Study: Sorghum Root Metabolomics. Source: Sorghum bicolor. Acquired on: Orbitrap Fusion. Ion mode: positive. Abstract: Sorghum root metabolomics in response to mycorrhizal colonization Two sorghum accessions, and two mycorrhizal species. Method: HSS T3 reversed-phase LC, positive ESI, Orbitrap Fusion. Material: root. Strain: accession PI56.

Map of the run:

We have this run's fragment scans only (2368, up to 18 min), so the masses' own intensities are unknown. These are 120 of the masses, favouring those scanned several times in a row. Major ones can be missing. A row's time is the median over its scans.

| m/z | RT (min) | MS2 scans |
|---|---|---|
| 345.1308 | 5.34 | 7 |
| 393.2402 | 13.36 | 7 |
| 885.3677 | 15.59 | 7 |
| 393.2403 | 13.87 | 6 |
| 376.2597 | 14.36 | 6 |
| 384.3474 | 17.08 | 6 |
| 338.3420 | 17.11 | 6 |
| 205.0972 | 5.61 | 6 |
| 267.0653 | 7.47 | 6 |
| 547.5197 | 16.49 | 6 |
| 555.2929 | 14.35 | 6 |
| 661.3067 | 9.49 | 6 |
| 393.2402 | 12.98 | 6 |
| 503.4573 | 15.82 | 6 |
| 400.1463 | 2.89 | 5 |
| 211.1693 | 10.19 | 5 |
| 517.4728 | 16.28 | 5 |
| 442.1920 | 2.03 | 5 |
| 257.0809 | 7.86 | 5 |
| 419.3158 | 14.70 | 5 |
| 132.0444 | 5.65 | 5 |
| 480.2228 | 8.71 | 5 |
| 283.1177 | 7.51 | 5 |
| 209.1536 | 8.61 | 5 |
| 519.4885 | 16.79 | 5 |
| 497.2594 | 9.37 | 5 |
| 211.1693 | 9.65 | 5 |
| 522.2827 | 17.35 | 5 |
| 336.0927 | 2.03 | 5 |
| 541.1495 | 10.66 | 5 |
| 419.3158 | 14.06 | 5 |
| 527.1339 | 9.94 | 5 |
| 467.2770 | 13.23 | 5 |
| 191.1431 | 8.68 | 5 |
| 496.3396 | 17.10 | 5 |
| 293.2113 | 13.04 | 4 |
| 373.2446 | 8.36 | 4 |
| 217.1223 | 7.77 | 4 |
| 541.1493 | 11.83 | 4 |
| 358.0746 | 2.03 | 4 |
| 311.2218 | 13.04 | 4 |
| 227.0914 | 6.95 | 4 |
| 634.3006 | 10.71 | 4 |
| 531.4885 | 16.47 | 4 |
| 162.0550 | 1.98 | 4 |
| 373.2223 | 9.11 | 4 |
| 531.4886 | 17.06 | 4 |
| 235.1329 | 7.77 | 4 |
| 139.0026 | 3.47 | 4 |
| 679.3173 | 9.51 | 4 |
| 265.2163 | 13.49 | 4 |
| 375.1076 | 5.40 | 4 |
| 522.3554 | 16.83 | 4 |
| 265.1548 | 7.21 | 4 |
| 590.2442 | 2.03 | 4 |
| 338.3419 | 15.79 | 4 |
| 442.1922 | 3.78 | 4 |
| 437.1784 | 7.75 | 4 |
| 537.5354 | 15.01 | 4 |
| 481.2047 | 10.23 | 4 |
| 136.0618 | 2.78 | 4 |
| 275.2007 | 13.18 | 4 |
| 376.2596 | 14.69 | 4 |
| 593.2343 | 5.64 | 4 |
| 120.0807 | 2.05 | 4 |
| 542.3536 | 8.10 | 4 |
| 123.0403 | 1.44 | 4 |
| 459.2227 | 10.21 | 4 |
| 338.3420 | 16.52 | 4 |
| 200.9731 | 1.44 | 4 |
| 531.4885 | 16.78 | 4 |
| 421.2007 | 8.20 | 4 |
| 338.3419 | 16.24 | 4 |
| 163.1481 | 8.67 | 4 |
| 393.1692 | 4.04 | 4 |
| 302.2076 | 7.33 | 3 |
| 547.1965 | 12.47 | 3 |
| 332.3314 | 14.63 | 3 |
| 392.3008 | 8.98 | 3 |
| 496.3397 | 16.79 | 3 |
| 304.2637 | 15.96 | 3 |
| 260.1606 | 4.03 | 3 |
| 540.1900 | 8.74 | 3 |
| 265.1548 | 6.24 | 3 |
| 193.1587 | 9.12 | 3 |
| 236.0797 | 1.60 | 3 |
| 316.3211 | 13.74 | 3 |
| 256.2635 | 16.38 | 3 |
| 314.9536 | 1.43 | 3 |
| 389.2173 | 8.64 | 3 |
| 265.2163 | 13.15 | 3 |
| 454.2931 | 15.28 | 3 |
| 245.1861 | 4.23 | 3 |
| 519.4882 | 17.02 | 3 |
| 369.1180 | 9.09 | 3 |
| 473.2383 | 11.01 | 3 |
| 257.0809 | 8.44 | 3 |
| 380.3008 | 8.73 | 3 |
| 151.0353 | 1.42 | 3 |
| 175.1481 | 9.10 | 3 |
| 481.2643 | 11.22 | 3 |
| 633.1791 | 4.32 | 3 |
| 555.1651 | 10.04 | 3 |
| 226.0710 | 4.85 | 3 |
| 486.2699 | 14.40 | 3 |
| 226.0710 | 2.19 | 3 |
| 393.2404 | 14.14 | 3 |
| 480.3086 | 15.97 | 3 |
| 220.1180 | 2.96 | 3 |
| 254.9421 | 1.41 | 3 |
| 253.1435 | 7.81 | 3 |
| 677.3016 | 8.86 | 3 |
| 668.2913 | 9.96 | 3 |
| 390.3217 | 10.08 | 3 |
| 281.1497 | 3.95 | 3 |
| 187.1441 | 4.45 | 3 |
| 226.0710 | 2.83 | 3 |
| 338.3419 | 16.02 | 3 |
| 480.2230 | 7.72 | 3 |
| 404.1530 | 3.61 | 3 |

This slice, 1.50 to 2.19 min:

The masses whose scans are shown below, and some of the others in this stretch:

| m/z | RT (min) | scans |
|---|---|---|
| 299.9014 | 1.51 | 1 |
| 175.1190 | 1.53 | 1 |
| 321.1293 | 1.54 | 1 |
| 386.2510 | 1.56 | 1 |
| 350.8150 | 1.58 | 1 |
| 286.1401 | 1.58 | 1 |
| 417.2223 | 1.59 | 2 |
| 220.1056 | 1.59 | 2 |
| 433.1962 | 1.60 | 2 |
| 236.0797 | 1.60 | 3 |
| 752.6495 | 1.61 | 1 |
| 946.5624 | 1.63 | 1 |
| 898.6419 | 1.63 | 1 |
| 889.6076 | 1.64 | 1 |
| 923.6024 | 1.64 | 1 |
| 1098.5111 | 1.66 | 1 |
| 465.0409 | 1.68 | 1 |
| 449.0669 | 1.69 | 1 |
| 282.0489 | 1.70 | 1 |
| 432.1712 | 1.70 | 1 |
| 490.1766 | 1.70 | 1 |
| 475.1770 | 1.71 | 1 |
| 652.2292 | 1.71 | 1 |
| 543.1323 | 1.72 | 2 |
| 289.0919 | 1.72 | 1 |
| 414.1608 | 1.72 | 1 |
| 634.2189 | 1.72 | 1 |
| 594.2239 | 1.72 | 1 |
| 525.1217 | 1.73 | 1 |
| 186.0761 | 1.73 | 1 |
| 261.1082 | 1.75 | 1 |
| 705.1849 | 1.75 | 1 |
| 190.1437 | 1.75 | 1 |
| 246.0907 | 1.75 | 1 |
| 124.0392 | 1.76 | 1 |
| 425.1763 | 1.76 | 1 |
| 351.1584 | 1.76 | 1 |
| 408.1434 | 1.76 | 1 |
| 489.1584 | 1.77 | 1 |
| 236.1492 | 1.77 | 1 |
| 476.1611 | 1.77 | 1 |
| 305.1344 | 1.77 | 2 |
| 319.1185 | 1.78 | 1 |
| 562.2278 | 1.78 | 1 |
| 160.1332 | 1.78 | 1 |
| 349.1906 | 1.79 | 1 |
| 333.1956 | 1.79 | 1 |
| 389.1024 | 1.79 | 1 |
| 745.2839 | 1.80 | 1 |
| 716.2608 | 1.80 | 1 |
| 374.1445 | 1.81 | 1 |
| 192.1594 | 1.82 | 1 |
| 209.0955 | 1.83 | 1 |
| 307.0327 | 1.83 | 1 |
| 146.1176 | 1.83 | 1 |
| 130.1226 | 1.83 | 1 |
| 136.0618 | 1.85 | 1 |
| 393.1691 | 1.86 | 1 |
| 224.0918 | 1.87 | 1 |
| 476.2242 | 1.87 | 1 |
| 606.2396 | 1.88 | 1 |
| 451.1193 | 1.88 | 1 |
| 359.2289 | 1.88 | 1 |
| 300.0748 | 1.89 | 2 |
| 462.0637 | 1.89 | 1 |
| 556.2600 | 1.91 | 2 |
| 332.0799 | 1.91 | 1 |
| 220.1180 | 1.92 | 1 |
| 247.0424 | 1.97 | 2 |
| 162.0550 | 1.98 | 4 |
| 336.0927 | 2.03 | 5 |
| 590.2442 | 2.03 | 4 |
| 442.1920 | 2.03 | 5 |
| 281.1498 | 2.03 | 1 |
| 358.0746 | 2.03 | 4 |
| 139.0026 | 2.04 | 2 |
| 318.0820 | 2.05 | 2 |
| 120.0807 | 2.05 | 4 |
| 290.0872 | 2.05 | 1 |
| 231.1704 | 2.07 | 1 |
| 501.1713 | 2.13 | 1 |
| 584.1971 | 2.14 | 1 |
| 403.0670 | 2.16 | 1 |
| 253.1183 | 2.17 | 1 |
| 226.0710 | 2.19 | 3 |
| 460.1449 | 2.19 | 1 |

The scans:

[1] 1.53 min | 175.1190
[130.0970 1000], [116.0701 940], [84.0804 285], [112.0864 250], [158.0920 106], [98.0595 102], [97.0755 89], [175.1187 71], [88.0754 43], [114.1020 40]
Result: Arginine, NC(N)=NCCCC(N)C(=O)O; C6H14N4O2, [M+H]+. No standard was run.
Ranked candidates for C6H14N4O2 [M+H]+:
  Arginine, NC(N)=NCCCC(N)C(=O)O (0.91)
  other (0.09)
Annotated peaks:
  175.1187: C6H15N4O2+ (precursor)
  158.0920: C6H12N3O2+ loss of NH3
  130.0970: C5H12N3O+ loss of CH3NO
  116.0701: C5H10NO2+ (*CCCC(N)C(=O)O)
  114.1020: C5H12N3+ loss of CH3NO2
  112.0864: C5H10N3+ loss of CH5NO2
  98.0595: C5H8NO+ loss of CH7N3O
  97.0755: C5H9N2+ loss of CH6N2O2
  88.0754: C4H10NO+ loss of C2H5N3O
  84.0804: C5H10N+ loss of CH5N3O2

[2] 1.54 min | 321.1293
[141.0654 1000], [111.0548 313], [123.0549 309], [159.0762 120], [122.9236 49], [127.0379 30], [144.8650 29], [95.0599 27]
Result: C12H21N2O8+; most likely C12H20N2O8 as [M+H]+. No structure assigned.
Annotated peaks:
  159.0762: C6H11N2O3+
  141.0654: C6H9N2O2+
  123.0549: C6H7N2O+
  111.0548: C5H7N2O+

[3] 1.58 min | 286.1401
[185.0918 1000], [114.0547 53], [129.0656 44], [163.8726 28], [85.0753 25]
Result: Composition C12H20N3O5+; not identified further.
Annotated peaks:
  185.0918: C8H13N2O3+
  129.0656: C5H9N2O2+
  114.0547: C5H8NO2+

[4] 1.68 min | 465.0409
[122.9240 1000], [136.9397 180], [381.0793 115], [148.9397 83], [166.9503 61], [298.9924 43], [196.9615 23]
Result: Likely inorganic or metal-containing ion.

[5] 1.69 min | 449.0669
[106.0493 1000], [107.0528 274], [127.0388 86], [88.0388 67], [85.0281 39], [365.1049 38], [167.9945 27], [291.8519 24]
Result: Low-mass fragments fit 127.0388 C6H7O3+, 106.0493 C3H8NO3+, 88.0388 C3H6NO2+. Ranked ion formulas (unconfirmed): C21H19Cl2N2O5+ 0.09. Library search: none.

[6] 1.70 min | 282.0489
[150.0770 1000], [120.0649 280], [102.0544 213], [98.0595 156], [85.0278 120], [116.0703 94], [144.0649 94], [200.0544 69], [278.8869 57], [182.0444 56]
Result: Low-mass fragments fit 150.0770 C6H8N5+, 144.0649 C6H10NO3+, 120.0649 C4H10NO3+, 116.0703 C5H10NO2+, 102.0544 C4H8NO2+, 98.0595 C5H8NO+, 85.0278 C4H5O2+. No confident formula. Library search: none.

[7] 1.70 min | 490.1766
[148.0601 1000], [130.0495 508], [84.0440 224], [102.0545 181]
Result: Likely magnesium adduct ion: MgC17H30N4O11+.

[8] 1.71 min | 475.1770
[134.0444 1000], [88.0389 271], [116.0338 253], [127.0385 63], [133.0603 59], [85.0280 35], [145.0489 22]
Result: Low-mass fragments fit 127.0385 C6H7O3+, 116.0338 C4H6NO3+, 88.0389 C3H6NO2+. No confident formula. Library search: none.

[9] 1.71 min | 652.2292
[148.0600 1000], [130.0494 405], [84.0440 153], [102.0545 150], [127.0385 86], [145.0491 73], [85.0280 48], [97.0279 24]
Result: Ion formula probably C23H42NO20+. This ion alone may not settle the call.
Annotated peaks:
  148.0600: C5H10NO4+
  145.0491: C6H9O4+
  130.0494: C5H8NO3+
  127.0385: C6H7O3+
  102.0545: C4H8NO2+
  85.0280: C4H5O2+
  84.0440: C4H6NO+

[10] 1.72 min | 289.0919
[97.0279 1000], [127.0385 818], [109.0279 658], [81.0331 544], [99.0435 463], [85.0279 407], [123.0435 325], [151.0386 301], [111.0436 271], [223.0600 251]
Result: Composition C12H17O8+; not identified further.
Annotated peaks:
  223.0600: C11H11O5+
  151.0386: C8H7O3+
  127.0385: C6H7O3+
  123.0435: C7H7O2+
  111.0436: C6H7O2+
  109.0279: C6H5O2+
  99.0435: C5H7O2+
  97.0279: C5H5O2+
  85.0279: C4H5O2+
  81.0331: C5H5O+

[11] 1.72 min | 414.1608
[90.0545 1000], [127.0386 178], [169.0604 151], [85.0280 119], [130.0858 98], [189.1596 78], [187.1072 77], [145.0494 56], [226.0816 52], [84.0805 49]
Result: C15H28NO12+; most likely C15H27NO12 as [M+H]+. No structure assigned.
Annotated peaks:
  145.0494: C6H9O4+
  130.0858: C6H12NO2+
  127.0386: C6H7O3+
  90.0545: C3H8NO2+
  85.0280: C4H5O2+
  84.0805: C5H10N+

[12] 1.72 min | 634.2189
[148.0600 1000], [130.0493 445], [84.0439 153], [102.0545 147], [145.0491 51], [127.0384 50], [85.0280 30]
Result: Ion formula probably C23H40NO19+.
Annotated peaks:
  148.0600: C5H10NO4+
  145.0491: C6H9O4+
  130.0493: C5H8NO3+
  127.0384: C6H7O3+
  102.0545: C4H8NO2+
  84.0439: C4H6NO+

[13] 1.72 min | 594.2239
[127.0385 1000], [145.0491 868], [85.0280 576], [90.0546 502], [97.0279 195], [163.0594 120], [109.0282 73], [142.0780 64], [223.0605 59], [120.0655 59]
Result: Composition C21H40NO18+; not identified further. Likely class: Organooxygen compounds.
Annotated peaks:
  163.0594: C6H11O5+
  145.0491: C6H9O4+
  127.0385: C6H7O3+
  109.0282: C6H5O2+
  97.0279: C5H5O2+
  85.0280: C4H5O2+

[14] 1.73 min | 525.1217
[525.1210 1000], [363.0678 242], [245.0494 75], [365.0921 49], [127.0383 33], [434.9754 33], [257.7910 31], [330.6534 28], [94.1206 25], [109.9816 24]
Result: Ion formula probably C21H26NaO14+. This ion alone may not settle the call.
Annotated peaks:
  525.1210: C21H26NaO14+ (precursor)
  365.0921: C10H21O14+
  363.0678: C15H16NaO9+
  245.0494: C6H13O10+
  127.0383: C6H7O3+

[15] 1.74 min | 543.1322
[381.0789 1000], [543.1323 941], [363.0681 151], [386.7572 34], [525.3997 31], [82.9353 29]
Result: C21H28NaO15+; most likely C21H28O15 as [M+Na]+. No structure assigned.
Annotated peaks:
  543.1323: C21H28NaO15+ (precursor)
  381.0789: C15H18NaO10+
  363.0681: C15H16NaO9+

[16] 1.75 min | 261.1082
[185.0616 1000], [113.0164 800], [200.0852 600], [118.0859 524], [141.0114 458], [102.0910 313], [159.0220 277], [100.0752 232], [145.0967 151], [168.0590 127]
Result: Low-mass fragments fit 145.0967 C6H13N2O2+, 118.0859 C5H12NO2+, 102.0910 C5H12NO+, 100.0752 C5H10NO+. No confident formula. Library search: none.

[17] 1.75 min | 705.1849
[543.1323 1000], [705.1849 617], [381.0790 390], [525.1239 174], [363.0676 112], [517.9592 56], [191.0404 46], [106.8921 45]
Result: C27H38NaO20+; most likely C27H38O20 as [M+Na]+. No structure assigned.
Annotated peaks:
  705.1849: C27H38NaO20+ (precursor)
  543.1323: C23H27O15+
  381.0790: C15H18NaO10+
  363.0676: C15H16NaO9+

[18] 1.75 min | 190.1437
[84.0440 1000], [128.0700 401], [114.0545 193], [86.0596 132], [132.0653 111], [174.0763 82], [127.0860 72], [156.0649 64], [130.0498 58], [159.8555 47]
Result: Composition C9H20NO3+; not identified further.
Ranked candidates for C9H19NO3 [M+H]+:
  CCCC(C)NC(C(=O)O)C(C)O (0.28)
  other (0.72)
Annotated peaks:
  132.0653: C5H10NO3+ loss of C4H10
  128.0700: C6H10NO2+
  86.0596: C4H8NO+
  84.0440: C4H6NO+

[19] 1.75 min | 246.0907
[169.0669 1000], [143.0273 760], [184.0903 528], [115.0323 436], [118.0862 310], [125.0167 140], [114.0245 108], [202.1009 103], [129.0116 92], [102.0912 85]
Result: C9H16N3O3S+; most likely C9H15N3O3S as [M+H]+. No structure assigned.
Ranked candidates for C9H15N3O3S [M+H]+:
  C[N+](C)(C)C(C(=O)[O-])C(O)c1c[nH]c(=S)[nH]1 (0.53)
  other (0.47)
Annotated peaks:
  202.1009: C8H16N3OS+ loss of CO2
  184.0903: C8H14N3S+ loss of CH2O3
  143.0273: C5H7N2OS+
  129.0116: C4H5N2OS+
  125.0167: C5H5N2S+
  118.0862: C5H12NO2+
  115.0323: C4H7N2S+
  102.0912: C5H12NO+

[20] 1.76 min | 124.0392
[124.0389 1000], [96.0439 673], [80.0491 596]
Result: [M+H]+ of C6H5NO2; probably nicotinic acid, O=C(O)c1cccnc1 or a near isomer.
Ranked candidates for C6H5NO2 [M+H]+:
  nicotinic acid, O=C(O)c1cccnc1 (0.43)
  Isonicotinic acid, O=C(O)c1ccncc1 (0.07)
  1,4-dihydrofuro[3,4-b]pyrrol-6-one, O=C1OCc2cc[nH]c21 (0.03)
  other (0.47)
Annotated peaks:
  124.0389: C6H6NO2+ (precursor)
  96.0439: C5H6NO+ loss of CO
  80.0491: C5H6N+ loss of CO2

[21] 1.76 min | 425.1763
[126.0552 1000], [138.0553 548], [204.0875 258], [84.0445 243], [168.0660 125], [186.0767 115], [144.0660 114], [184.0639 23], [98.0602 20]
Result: [M+H]+ of C16H28N2O11; a weak lead is NAGOS-2, CC(=O)NC1C(O)OC(CO)C(OC2OC(CO)C(O)C(O)C2NC(C)=O)C1O or something close to it.
Ranked candidates for C16H28N2O11 [M+H]+:
  NAGOS-2, CC(=O)NC1C(O)OC(CO)C(OC2OC(CO)C(O)C(O)C2NC(C)=O)C1O (0.35)
  GlcpNAc-(1->3)-GalpNAc, CC(=O)NC1C(OC2C(O)C(CO)OC(O)C2NC(C)=O)OC(CO)C(O)C1O (0.20)
  CC(=O)NC1C(O)OC(COC2OC(CO)C(O)C(O)C2NC(C)=O)C(O)C1O (0.05)
  alpha-GalpNAc-(1->3)-GalfNAc, CC(=O)NC1C(OC2C(NC(C)=O)C(O)OC2C(O)CO)OC(CO)C(O)C1O (0.04)
  other (0.36)
Annotated peaks:
  168.0660: C8H10NO3+
  144.0660: C6H10NO3+
  138.0553: C7H8NO2+
  126.0552: C6H8NO2+
  84.0445: C4H6NO+

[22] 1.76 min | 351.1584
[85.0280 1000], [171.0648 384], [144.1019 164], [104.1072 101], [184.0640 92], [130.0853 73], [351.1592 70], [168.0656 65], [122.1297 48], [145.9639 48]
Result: Ion formula probably C14H27N2O6S+.
Ranked candidates for C14H26N2O6S [M+H]+:
  CC(CC(=O)OC(CC(=O)[O-])C[N+](C)(C)C)SCC(N)C(=O)O (in silico) (0.12)
  other (0.88)
Annotated peaks:
  351.1592: C14H27N2O6S+ (precursor)
  184.0640: C5H14NO4S+
  171.0648: C8H11O4+
  168.0656: C8H10NO3+
  144.1019: C7H14NO2+
  130.0853: C6H12NO2+
  104.1072: C5H14NO+
  85.0280: C4H5O2+

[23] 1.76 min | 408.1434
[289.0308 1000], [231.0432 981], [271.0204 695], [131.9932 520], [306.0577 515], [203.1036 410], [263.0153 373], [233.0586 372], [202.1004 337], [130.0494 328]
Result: Low-mass fragments fit 130.0494 C5H8NO3+. No confident formula. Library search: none.

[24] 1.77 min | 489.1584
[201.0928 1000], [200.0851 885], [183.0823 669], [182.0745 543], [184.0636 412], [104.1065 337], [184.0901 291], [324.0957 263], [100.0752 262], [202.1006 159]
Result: Low-mass fragments fit 104.1065 C5H14NO+, 100.0752 C5H10NO+. Often a marker: 104.1065 (choline); isomers are possible. No confident formula. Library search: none.

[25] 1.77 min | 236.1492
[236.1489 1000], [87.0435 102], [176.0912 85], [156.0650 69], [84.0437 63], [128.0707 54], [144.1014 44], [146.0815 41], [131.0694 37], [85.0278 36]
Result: Ion formula probably C10H22NO5+.
Annotated peaks:
  236.1489: C10H22NO5+ (precursor)
  176.0912: C7H14NO4+ loss of C3H8O
  156.0650: C7H10NO3+
  146.0815: C6H12NO3+ loss of C4H10O2
  144.1014: C7H14NO2+ loss of C3H8O3
  131.0694: C6H11O3+
  128.0707: C6H10NO2+
  87.0435: C4H7O2+
  85.0278: C4H5O2+
  84.0437: C4H6NO+

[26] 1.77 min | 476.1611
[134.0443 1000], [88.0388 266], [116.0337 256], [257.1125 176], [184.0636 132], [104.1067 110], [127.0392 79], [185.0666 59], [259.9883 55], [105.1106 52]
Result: Low-mass fragments fit 116.0337 C4H6NO3+, 104.1067 C5H14NO+, 88.0388 C3H6NO2+. No confident formula. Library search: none.

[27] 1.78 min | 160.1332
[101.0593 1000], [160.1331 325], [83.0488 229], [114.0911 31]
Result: Composition C8H18NO2+; not identified further.
Ranked candidates for C8H18NO2 [M]+:
  (2-hydroxy-4-oxopentyl)-trimethylazanium, CC(=O)CC(O)C[N+](C)(C)C (0.46)
  other (0.54)
Annotated peaks:
  160.1331: C8H18NO2+ (precursor)
  101.0593: C5H9O2+ loss of C3H9N
  83.0488: C5H7O+

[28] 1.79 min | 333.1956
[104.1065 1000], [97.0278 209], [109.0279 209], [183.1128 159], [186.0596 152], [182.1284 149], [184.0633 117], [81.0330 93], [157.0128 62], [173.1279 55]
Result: Low-mass fragments fit 173.1279 C8H17N2O2+, 109.0279 C6H5O2+, 104.1065 C5H14NO+, 97.0278 C5H5O2+, 81.0330 C5H5O+. Often a marker: 104.1065 (choline); isomers are possible. Ranked ion formulas (unconfirmed): C14H29N4O3S+ 0.33. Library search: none.

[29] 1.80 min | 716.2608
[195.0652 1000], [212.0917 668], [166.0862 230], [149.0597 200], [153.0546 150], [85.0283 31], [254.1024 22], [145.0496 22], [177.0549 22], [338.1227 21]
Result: Ion formula probably C28H46NO20+.
Annotated peaks:
  212.0917: C10H14NO4+
  195.0652: C10H11O4+
  166.0862: C9H12NO2+
  153.0546: C8H9O3+
  149.0597: C9H9O2+

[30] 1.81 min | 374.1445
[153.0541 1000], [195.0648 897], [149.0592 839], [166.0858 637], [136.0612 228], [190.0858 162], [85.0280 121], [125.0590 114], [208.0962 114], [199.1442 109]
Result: C16H24NO9+; most likely C16H23NO9 as [M+H]+. No structure assigned.
Annotated peaks:
  208.0962: C11H14NO3+
  195.0648: C10H11O4+
  190.0858: C11H12NO2+
  166.0858: C9H12NO2+
  153.0541: C8H9O3+
  149.0592: C9H9O2+
  125.0590: C7H9O2+
  85.0280: C4H5O2+

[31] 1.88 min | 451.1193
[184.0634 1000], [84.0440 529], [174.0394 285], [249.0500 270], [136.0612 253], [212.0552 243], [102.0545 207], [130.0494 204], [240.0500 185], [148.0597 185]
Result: C16H23N2O13+; most likely C16H22N2O13 as [M+H]+. No structure assigned.
Ranked candidates for C16H22N2O13 [M+H]+:
  beta-citryl-Glu-Glu, O=C(O)CCC(NC(=O)C(CCC(=O)O)NC(=O)C(O)(CC(=O)O)CC(=O)O)C(=O)O (0.21)
  O=C(O)CCC(NC(=O)C(CCC(=O)O)NC(=O)CC(O)(CC(=O)O)C(=O)O)C(=O)O (in silico) (0.05)
  other (0.74)
Annotated peaks:
  240.0500: C10H10NO6+
  212.0552: C9H10NO5+
  184.0634: C11H8N2O+•
  174.0394: C6H8NO5+
  148.0597: C5H10NO4+
  130.0494: C5H8NO3+
  102.0545: C4H8NO2+
  84.0440: C4H6NO+

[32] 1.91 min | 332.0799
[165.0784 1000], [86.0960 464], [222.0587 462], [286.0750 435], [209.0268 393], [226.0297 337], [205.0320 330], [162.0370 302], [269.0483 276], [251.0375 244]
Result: C13H18NO7S+; most likely C13H17NO7S as [M+H]+. No structure assigned.
Ranked candidates for C13H17NO7S [M+H]+:
  COc1cc(CC(N)C(=O)O)cc(SCC(O)C(=O)O)c1O (in silico) (0.12)
  COc1c(O)cc(CC(N)C(=O)O)cc1SCC(O)C(=O)O (in silico) (0.06)
  other (0.82)
Annotated peaks:
  226.0297: C10H10O4S+•
  209.0268: C10H9O3S+
  205.0320: C11H9O2S+
  165.0784: C9H11NO2+•
  162.0370: C9H8NS+
  86.0960: C5H12N+

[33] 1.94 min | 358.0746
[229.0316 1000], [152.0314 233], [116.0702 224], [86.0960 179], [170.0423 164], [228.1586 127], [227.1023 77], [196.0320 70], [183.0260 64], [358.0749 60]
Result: C12H17NNaO10+; most likely C12H17NO10 as [M+Na]+. No structure assigned.
Ranked candidates for C12H17NO10 [M+Na]+:
  COC(=O)CC(O)(CC(=O)O)C(=O)NC(CCC(=O)O)C(=O)O (in silico) (0.13)
  COC(=O)C(O)(CC(=O)O)CC(=O)NC(CCC(=O)O)C(=O)O (in silico) (0.09)
  other (0.78)
Annotated peaks:
  358.0749: C12H17NNaO10+ (precursor)
  229.0316: C7H10NaO7+
  183.0260: C6H8NaO5+
  170.0423: C5H9NNaO4+
  152.0314: C5H7NNaO3+
  116.0702: C5H10NO2+
  86.0960: C5H12N+

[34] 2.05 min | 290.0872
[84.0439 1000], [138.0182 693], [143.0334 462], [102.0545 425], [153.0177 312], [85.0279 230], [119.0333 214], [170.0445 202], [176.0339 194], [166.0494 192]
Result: Composition C11H16NO8+; not identified further.
Annotated peaks:
  176.0339: C9H6NO3+
  170.0445: C7H8NO4+
  166.0494: C8H8NO3+
  153.0177: C7H5O4+
  143.0334: C6H7O4+
  138.0182: C6H4NO3+
  119.0333: C4H7O4+
  102.0545: C4H8NO2+
  85.0279: C4H5O2+
  84.0439: C4H6NO+

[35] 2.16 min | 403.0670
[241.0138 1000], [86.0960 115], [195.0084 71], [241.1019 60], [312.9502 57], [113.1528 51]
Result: Precursor loses C6H10O5 to 241.0138. Low-mass fragments fit 86.0960 C5H12N+. No confident formula. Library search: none.

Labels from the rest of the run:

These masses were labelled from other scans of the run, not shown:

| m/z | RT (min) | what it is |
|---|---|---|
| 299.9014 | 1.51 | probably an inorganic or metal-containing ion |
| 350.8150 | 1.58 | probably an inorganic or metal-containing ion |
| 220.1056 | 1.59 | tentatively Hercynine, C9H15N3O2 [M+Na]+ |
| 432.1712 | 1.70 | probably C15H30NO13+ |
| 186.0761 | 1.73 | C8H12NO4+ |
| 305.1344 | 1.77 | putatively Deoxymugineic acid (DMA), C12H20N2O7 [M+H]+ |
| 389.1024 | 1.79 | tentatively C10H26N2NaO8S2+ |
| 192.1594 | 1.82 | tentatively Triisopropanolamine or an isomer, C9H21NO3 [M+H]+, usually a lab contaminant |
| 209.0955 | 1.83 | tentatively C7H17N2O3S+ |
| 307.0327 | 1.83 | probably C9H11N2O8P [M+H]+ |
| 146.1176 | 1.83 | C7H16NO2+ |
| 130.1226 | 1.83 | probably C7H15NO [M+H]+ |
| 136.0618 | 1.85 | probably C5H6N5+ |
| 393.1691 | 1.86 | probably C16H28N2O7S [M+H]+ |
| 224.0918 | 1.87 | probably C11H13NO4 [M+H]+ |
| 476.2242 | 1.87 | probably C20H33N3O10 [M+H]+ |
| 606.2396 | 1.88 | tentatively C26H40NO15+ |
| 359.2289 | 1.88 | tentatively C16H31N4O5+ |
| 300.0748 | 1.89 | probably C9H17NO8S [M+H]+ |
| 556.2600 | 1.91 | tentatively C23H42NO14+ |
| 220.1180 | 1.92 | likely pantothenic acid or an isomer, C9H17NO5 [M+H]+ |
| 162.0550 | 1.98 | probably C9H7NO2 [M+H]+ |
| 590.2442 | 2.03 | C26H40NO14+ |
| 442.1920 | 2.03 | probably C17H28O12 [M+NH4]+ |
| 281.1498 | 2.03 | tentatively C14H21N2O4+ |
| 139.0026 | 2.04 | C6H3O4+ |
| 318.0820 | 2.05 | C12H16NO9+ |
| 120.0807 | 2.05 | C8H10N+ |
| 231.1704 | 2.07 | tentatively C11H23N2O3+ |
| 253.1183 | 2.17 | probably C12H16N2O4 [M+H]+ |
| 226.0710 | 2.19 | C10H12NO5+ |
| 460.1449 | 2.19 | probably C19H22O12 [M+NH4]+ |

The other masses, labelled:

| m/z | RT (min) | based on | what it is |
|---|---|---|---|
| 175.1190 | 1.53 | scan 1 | Arginine, C6H14N4O2 [M+H]+ |
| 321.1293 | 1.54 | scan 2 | probably C12H20N2O8 [M+H]+ |
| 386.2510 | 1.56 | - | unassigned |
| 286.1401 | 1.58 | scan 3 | C12H20N3O5+ |
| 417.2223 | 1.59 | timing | probably [2M+Na]+ of the molecule that gives 220.1056 (tentatively Hercynine) |
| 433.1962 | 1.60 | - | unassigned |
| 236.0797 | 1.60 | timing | probably [M+K]+ of the molecule that gives 220.1056 (tentatively Hercynine) |
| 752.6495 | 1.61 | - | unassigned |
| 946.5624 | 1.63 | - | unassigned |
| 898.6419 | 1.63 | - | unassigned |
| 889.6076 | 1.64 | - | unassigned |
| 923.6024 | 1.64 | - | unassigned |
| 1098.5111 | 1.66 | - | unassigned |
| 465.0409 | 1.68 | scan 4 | probably an inorganic or metal-containing ion |
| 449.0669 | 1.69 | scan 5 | unassigned |
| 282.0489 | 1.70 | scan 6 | unassigned |
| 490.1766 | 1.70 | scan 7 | probably a magnesium adduct ion |
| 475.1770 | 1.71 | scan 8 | unassigned |
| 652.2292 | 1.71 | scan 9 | tentatively C23H42NO20+ |
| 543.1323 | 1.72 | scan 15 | probably C21H28O15 [M+Na]+ |
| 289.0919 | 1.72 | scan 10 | C12H17O8+ |
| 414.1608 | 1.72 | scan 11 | probably C15H27NO12 [M+H]+ |
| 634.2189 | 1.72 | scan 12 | tentatively C23H40NO19+ |
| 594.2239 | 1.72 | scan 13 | C21H40NO18+ |
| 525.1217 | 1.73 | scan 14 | tentatively C21H26NaO14+ |
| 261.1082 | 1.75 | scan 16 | unassigned |
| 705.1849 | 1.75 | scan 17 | probably C27H38O20 [M+Na]+ |
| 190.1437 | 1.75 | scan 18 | C9H20NO3+ |
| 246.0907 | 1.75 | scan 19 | probably C9H15N3O3S [M+H]+ |
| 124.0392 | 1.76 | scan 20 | likely nicotinic acid or an isomer, C6H5NO2 [M+H]+ |
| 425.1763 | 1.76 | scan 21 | tentatively NAGOS-2 or an isomer, C16H28N2O11 [M+H]+ |
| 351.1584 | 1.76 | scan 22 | tentatively C14H27N2O6S+ |
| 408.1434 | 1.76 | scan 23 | unassigned |
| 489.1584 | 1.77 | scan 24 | unassigned |
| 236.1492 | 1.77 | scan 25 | tentatively C10H22NO5+ |
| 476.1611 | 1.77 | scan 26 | unassigned |
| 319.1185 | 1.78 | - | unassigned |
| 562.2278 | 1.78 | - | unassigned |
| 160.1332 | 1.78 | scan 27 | C8H18NO2+ |
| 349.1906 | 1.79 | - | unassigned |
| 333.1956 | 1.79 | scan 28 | unassigned |
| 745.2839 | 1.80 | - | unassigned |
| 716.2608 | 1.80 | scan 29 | tentatively C28H46NO20+ |
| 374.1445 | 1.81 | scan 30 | probably C16H23NO9 [M+H]+ |
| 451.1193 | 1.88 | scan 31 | probably C16H22N2O13 [M+H]+ |
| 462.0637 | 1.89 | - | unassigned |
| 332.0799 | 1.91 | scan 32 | probably C13H17NO7S [M+H]+ |
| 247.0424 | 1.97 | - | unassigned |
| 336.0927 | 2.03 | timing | probably [M+H]+ of the molecule that gives 358.0746 (C12H17NO10) |
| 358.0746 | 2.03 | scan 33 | probably C12H17NO10 [M+Na]+ |
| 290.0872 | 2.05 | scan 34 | C11H16NO8+ |
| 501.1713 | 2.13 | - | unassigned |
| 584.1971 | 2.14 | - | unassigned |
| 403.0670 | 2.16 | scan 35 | unassigned |

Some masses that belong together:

- At 1.59 min, 3 masses probably come from one molecule, tentatively Hercynine (C9H15N3O2): 220.1056 [M+Na]+, 236.0797 [M+K]+ and 417.2223 [2M+Na]+.
- At 2.03 min, 2 masses probably come from one molecule, C12H17NO10: 358.0746 [M+Na]+ and 336.0927 [M+H]+.